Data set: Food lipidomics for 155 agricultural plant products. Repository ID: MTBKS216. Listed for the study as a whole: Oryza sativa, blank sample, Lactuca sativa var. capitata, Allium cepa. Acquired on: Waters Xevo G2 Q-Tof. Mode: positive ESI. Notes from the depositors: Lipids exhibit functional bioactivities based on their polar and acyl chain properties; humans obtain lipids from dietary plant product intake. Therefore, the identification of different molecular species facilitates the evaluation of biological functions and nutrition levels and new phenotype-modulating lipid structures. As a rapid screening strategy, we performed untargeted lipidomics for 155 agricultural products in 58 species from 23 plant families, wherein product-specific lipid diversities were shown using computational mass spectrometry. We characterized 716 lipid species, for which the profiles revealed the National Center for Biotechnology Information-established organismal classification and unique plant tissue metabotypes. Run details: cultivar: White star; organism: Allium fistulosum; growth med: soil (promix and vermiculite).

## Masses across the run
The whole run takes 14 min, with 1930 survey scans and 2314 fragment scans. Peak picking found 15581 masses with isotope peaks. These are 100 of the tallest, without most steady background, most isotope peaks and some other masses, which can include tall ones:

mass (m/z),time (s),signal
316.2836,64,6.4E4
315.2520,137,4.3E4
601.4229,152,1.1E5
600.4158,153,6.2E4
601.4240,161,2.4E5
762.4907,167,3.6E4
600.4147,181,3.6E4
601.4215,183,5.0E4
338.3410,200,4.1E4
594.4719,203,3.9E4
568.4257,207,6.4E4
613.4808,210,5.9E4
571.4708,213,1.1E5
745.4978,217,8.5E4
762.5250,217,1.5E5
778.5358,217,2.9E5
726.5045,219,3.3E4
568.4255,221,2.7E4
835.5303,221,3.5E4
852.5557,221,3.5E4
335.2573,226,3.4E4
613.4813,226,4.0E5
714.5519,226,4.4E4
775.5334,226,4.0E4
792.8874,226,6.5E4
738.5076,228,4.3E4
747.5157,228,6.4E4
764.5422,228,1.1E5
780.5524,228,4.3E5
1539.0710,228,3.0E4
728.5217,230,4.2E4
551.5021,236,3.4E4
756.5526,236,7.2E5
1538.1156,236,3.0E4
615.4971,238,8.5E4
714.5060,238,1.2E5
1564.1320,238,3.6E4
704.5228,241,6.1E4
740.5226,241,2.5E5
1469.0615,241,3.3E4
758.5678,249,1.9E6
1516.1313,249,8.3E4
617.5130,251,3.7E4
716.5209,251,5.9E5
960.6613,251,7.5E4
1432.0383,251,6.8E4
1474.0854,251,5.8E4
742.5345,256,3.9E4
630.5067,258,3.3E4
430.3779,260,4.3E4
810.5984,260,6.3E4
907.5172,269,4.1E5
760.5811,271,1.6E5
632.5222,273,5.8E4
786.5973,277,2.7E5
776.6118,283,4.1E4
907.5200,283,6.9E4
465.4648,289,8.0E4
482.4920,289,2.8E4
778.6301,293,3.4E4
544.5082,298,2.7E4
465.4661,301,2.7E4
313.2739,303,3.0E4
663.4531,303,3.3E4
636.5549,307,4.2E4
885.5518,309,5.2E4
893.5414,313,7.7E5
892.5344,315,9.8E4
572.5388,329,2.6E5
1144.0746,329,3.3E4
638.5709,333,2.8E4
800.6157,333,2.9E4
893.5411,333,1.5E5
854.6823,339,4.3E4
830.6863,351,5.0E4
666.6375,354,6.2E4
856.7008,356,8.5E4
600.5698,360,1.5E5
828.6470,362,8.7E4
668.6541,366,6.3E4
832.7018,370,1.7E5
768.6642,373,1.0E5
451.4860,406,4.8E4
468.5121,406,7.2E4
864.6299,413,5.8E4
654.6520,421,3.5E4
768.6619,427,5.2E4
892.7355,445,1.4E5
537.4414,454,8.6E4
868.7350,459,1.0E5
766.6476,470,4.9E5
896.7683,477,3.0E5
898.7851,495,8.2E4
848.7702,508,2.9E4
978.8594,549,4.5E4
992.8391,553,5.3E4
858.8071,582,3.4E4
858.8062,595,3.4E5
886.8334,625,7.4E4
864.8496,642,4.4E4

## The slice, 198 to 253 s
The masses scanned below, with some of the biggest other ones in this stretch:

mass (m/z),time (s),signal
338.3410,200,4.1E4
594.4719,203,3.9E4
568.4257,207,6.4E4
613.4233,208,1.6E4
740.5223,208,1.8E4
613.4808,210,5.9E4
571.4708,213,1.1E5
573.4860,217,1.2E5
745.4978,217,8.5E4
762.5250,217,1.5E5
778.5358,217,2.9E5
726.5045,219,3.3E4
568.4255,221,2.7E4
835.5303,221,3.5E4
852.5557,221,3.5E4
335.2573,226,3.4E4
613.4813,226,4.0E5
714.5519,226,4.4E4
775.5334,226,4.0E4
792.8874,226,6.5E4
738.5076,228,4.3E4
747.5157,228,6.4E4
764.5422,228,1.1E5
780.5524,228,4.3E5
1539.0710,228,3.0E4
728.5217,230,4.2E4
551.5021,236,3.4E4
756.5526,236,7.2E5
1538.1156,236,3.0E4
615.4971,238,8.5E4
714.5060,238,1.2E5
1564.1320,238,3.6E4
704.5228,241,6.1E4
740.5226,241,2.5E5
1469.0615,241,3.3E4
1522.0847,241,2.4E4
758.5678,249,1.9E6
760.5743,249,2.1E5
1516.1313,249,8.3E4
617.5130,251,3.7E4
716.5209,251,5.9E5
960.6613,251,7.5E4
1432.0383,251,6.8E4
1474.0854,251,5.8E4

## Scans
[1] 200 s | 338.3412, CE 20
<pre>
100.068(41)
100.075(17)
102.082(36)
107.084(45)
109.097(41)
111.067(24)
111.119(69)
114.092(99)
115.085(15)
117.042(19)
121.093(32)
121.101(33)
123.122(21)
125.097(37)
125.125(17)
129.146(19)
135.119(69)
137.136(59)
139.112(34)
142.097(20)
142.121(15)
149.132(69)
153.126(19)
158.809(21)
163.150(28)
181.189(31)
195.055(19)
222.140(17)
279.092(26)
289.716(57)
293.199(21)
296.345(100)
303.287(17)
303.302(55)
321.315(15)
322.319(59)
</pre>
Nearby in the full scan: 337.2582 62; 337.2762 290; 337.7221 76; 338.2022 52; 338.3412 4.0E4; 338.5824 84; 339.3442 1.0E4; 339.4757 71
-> The ion is C22H44NO+. Some main peaks are unassigned, so the spectrum may be mixed.

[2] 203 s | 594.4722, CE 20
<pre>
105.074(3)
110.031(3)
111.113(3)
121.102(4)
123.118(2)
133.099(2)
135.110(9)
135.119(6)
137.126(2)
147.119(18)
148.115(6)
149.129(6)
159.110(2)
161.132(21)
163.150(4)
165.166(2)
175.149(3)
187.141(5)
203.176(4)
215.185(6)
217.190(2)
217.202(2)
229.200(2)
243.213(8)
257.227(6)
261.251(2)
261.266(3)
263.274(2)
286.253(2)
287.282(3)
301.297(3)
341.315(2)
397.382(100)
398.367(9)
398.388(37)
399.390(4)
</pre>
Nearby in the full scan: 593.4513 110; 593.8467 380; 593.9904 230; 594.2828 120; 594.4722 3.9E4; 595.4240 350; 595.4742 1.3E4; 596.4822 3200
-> C35H64NO6+; most likely C35H60O6 as [M+NH4]+. No structure assigned. Likely class: Steroids and steroid derivatives. This scan alone may not settle the call.
Structure candidates for C35H60O6 [M+NH4]+, most likely first:
Daucosterol, CCC(CCC(C)C1CCC2C3CC=C4CC(OC5OC(CO)C(O)C(O)C5O)CCC4(C)C3CCC12C)C(C)C: 0.32
CCC(CCC(C)C1CCC2C3CC=C4CC(OC5OC(O)C(O)C(O)C5CO)CCC4(C)C3CCC12C)C(C)C: 0.05
CCC(CCC(C)C1CCC2C3CC=C4CC(OC5C(O)C(O)OC(CO)C5O)CCC4(C)C3CCC12C)C(C)C: 0.03
none of these: 0.60
Fragment ions:
161.132 C12H17+
257.227 C19H29+
397.382 C29H49+

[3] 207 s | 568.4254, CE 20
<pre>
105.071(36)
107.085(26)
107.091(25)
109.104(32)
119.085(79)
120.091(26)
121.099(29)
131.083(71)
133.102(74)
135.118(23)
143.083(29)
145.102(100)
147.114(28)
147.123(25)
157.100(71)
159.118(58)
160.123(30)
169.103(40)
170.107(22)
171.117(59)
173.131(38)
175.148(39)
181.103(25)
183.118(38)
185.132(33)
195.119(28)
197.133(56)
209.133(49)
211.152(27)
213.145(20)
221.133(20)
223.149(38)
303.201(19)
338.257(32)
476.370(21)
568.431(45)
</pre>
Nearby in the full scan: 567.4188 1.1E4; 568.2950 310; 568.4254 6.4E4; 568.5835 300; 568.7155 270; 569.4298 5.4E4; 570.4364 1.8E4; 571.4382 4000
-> By mass alone: 171.117 C13H15+, 119.085 C9H11+, 107.085 C8H11+.

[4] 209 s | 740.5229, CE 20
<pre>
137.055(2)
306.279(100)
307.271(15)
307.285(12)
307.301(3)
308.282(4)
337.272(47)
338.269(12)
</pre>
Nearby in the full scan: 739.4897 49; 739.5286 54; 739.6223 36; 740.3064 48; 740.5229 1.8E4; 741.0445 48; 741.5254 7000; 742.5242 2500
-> [M+H]+ of C41H74NO8P; probably LNAPE 18:2/N-18:2, CCCCCC=CCC=CCCCCCCCC(=O)NCCOP(=O)(O)OCC(O)COC(=O)CCCCCCCC=CCC=CCCCCC or a near isomer. Likely class: Glycerophospholipids.
Fragment ions:
306.279 C20H36NO+
338.269 C20H36NO3+

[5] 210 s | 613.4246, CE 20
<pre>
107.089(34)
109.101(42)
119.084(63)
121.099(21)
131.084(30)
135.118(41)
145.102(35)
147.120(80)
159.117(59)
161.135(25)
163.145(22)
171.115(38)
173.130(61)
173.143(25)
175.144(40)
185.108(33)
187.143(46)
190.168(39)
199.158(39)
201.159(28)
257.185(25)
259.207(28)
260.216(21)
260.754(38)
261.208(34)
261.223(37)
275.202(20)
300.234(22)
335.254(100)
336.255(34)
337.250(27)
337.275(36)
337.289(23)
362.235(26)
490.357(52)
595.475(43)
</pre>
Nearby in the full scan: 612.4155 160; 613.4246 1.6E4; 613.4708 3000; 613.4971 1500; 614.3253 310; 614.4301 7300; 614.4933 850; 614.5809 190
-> Tentative composition C41H57O4+. This scan alone may not settle the call.

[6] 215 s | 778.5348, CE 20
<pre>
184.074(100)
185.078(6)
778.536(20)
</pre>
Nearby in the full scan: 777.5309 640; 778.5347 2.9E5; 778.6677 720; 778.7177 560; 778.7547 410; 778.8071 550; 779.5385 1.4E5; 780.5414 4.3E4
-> Tentative composition C44H77NO8P+.
Fragment ions:
184.074 C5H15NO4P+
778.536 C44H77NO8P+ precursor

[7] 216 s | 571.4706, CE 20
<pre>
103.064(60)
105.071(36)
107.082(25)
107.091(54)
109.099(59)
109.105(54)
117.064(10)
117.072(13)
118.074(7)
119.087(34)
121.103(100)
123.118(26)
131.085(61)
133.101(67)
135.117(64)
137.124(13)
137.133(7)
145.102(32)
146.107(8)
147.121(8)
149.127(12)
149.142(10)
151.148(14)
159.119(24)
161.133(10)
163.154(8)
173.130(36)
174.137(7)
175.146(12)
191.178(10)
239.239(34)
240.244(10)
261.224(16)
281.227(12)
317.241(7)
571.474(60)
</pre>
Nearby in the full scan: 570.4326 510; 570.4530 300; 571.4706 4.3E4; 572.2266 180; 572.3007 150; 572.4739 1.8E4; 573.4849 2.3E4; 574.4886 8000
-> Tentative composition C37H63O4+. This scan alone may not settle the call.

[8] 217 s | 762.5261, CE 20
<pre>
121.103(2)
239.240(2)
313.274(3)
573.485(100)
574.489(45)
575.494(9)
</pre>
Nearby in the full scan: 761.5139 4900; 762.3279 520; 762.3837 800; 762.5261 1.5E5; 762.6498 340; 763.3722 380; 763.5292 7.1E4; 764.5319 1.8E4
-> PG 34:3, C40H73O10P, [M+NH4]+; phosphatidylglycerol (or its isomer BMP) by its class-specific fragments.

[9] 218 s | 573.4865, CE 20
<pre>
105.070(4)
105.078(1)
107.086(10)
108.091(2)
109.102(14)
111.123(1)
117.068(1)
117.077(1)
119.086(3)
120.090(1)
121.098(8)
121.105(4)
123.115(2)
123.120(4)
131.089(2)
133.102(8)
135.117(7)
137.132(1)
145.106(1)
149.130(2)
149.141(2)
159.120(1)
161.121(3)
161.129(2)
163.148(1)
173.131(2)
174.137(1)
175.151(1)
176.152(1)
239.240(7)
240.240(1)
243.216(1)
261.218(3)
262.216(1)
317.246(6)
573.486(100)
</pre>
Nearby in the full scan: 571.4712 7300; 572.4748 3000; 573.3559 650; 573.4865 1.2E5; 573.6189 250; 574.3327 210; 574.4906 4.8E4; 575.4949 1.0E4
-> Tentative composition C37H65O4+. This scan alone may not settle the call.

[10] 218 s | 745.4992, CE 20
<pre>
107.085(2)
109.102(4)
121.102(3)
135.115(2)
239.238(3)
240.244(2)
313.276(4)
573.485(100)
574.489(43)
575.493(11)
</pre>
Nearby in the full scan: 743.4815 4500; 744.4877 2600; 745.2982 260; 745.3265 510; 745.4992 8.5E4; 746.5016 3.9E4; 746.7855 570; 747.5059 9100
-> Appears at about the same time as scan 8, and together they fit one molecule, C40H73O10P, as [M+NH4]+ there and [M+H]+ here. That would make the ion C40H74O10P+.

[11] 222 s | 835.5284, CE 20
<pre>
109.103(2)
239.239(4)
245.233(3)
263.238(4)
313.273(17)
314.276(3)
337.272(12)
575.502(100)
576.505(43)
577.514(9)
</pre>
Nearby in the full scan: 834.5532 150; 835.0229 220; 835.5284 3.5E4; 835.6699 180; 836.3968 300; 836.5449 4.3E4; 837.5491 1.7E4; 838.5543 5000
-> A weak lead: PI 34:2, C43H79O13P, [M+H]+.
Fragment ions:
313.273 C19H37O3+
575.502 C37H67O4+

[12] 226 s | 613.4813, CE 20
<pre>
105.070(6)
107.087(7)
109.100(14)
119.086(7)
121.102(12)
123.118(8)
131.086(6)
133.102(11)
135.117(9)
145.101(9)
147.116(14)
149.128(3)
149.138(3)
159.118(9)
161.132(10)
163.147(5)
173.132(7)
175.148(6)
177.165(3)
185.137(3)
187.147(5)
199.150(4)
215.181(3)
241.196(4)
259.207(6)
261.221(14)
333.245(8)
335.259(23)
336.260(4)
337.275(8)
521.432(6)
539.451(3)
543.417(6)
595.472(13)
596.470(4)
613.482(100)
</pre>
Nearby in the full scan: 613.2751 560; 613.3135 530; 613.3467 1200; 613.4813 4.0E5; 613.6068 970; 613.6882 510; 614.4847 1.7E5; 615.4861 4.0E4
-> C39H65O5+; most likely C39H64O5 as [M+H]+. No structure assigned.
Fragment ions:
105.070 C8H9+
119.086 C9H11+
131.086 C10H11+
133.102 C10H13+
135.117 C10H15+
145.101 C11H13+
159.118 C12H15+
161.132 C12H17+
163.147 C12H19+
173.132 C13H17+
175.148 C13H19+
177.165 C13H21+
187.147 C14H19+
241.196 C18H25+
261.221 C18H29O+
335.259 C21H35O3+
337.275 C21H37O3+
595.472 C39H63O4+ loss of H2O
613.482 C39H65O5+ precursor

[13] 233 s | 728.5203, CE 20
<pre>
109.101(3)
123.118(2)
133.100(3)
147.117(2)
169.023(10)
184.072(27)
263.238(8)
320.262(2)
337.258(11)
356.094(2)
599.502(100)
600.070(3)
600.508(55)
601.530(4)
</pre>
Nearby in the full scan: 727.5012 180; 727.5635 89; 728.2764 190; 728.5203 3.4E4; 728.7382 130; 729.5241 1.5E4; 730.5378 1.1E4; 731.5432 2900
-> Tentatively CCCCCC=CCC=CCCCCCCCC(=O)OCC(COP(=O)(O)OC)OC(=O)CCCCCCCC=CCC=CCCCCC or a related isomer (C40H71O8P, [M+NH4]+).

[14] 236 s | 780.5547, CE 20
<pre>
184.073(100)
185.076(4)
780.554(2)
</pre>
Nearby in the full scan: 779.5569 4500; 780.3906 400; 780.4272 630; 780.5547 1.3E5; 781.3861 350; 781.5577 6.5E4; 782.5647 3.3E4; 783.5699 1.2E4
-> Tentative composition C44H79NO8P+.
Fragment ions:
184.073 C5H15NO4P+
780.554 C44H79NO8P+ precursor

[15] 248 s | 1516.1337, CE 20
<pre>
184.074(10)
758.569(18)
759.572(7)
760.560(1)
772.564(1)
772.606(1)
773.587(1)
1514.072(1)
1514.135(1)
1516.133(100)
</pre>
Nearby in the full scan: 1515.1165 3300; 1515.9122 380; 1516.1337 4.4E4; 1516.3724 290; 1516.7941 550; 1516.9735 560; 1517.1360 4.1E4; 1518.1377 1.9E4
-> The ion is C84H161N2O16P2+. This ion alone may not settle the call.

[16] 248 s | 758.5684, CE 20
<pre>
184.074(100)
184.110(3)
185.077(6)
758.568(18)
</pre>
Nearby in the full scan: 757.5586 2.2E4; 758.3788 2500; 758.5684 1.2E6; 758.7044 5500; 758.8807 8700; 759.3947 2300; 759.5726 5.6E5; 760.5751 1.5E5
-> Level 3: PC 34:2 | C42H80NO8P | [M+H]+.
Fragment ions:
184.074 C5H15NO4P+
758.568 C42H81NO8P+ precursor

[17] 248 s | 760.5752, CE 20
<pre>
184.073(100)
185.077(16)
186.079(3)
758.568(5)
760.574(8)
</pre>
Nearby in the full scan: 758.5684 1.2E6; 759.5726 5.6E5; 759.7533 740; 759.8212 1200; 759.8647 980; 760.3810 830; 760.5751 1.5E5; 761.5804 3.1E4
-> C42H81NO8P+; most likely C42H80NO8P as [M+H]+. No structure assigned. Likely class: Glycerophospholipids. The selected precursor is its M+2 isotope peak.

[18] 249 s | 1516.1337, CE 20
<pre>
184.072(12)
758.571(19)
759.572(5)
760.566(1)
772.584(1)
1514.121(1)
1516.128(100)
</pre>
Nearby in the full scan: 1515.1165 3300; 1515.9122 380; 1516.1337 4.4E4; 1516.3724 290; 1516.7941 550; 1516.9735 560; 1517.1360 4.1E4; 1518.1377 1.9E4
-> Elutes with scan 16, and the two masses fit one molecule, C42H80NO8P, as [M+H]+ there and [2M+H]+ here. The ion is then C84H161N2O16P2+.

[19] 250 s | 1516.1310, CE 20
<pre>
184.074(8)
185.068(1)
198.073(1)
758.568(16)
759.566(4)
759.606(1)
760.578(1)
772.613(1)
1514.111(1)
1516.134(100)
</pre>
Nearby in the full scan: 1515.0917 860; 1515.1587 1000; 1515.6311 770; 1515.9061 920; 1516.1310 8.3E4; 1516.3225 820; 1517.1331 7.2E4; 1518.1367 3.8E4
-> Elutes with scan 16, and together they fit one molecule, C42H80NO8P, as [M+H]+ there and [2M+H]+ here. The ion is then C84H161N2O16P2+.

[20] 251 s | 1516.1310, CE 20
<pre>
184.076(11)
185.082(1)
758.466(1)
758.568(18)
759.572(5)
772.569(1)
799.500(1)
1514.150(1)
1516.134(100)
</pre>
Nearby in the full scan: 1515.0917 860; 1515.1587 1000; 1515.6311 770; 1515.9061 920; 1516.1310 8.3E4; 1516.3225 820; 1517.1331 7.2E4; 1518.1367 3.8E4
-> Elutes with scan 16, and the two masses fit one molecule, C42H80NO8P, as [M+H]+ there and [2M+H]+ here. That would make the ion C84H161N2O16P2+.

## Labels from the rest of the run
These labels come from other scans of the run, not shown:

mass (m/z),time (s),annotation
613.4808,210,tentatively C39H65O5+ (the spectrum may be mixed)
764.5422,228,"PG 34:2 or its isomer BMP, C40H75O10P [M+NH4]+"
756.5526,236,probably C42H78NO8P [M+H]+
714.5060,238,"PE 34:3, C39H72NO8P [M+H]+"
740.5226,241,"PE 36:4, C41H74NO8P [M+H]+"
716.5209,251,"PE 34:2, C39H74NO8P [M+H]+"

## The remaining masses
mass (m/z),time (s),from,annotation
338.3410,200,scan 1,probably C22H44NO+ (the spectrum may be mixed)
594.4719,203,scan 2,probably C35H60O6 [M+NH4]+
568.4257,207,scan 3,no label
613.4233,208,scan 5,tentatively C41H57O4+
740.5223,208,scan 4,"likely LNAPE 18:2/N-18:2 or an isomer, C41H74NO8P [M+H]+"
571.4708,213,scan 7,tentatively C37H63O4+
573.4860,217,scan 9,tentatively C37H65O4+
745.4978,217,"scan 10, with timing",probably [M+H]+ of the molecule that gives 762.5250 (PG 34:3 or its isomer BMP)
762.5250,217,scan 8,"PG 34:3 or its isomer BMP, C40H73O10P [M+NH4]+"
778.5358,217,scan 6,tentatively C44H77NO8P+
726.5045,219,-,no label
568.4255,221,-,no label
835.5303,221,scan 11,"tentatively PI 34:2, C43H79O13P [M+H]+"
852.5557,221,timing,probably [M+NH4]+ of the molecule that gives 835.5303 (tentatively PI 34:2)
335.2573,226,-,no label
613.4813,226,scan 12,probably C39H64O5 [M+H]+
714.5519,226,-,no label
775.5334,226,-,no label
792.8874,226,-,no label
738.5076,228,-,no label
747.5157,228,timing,probably [M+H]+ of the molecule that gives 764.5422 (PG 34:2 or its isomer BMP)
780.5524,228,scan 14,tentatively C44H79NO8P+
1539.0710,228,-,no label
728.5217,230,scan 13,"tentatively CCCCCC=CCC=CCCCCCCCC(=O)OCC(COP(=O)(O)OC)OC(=O)CCCCCCCC=CCC=CCCCCC or an isomer, C40H71O8P [M+NH4]+"
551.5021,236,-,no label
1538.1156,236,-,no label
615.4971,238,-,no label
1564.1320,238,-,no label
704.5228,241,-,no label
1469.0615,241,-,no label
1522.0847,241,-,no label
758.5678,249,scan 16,"PC 34:2, C42H80NO8P [M+H]+"
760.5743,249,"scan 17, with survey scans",probably an isotope peak of 758.5678
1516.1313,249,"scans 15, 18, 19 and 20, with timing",probably [2M+H]+ of the molecule that gives 758.5678 (PC 34:2)
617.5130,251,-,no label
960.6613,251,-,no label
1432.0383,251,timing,probably [2M+H]+ of the molecule that gives 716.5209 (PE 34:2)
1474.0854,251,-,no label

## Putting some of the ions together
- At 217 s, 2 masses probably come from one molecule, PG 34:3 or its isomer BMP (C40H73O10P): 762.5250 [M+NH4]+ and 745.4978 [M+H]+.
- At 221 s, 2 masses probably come from one molecule, tentatively PI 34:2 (C43H79O13P): 835.5303 [M+H]+ and 852.5557 [M+NH4]+.
- At 228 s, 2 masses probably come from one molecule, PG 34:2 or its isomer BMP (C40H75O10P): 764.5422 [M+NH4]+ and 747.5157 [M+H]+.
- At 249 s, 2 masses probably come from one molecule, PC 34:2 (C42H80NO8P): 758.5678 [M+H]+ and 1516.1313 [2M+H]+.
- At 251 s, 2 masses probably come from one molecule, PE 34:2 (C39H74NO8P): 716.5209 [M+H]+ and 1432.0383 [2M+H]+.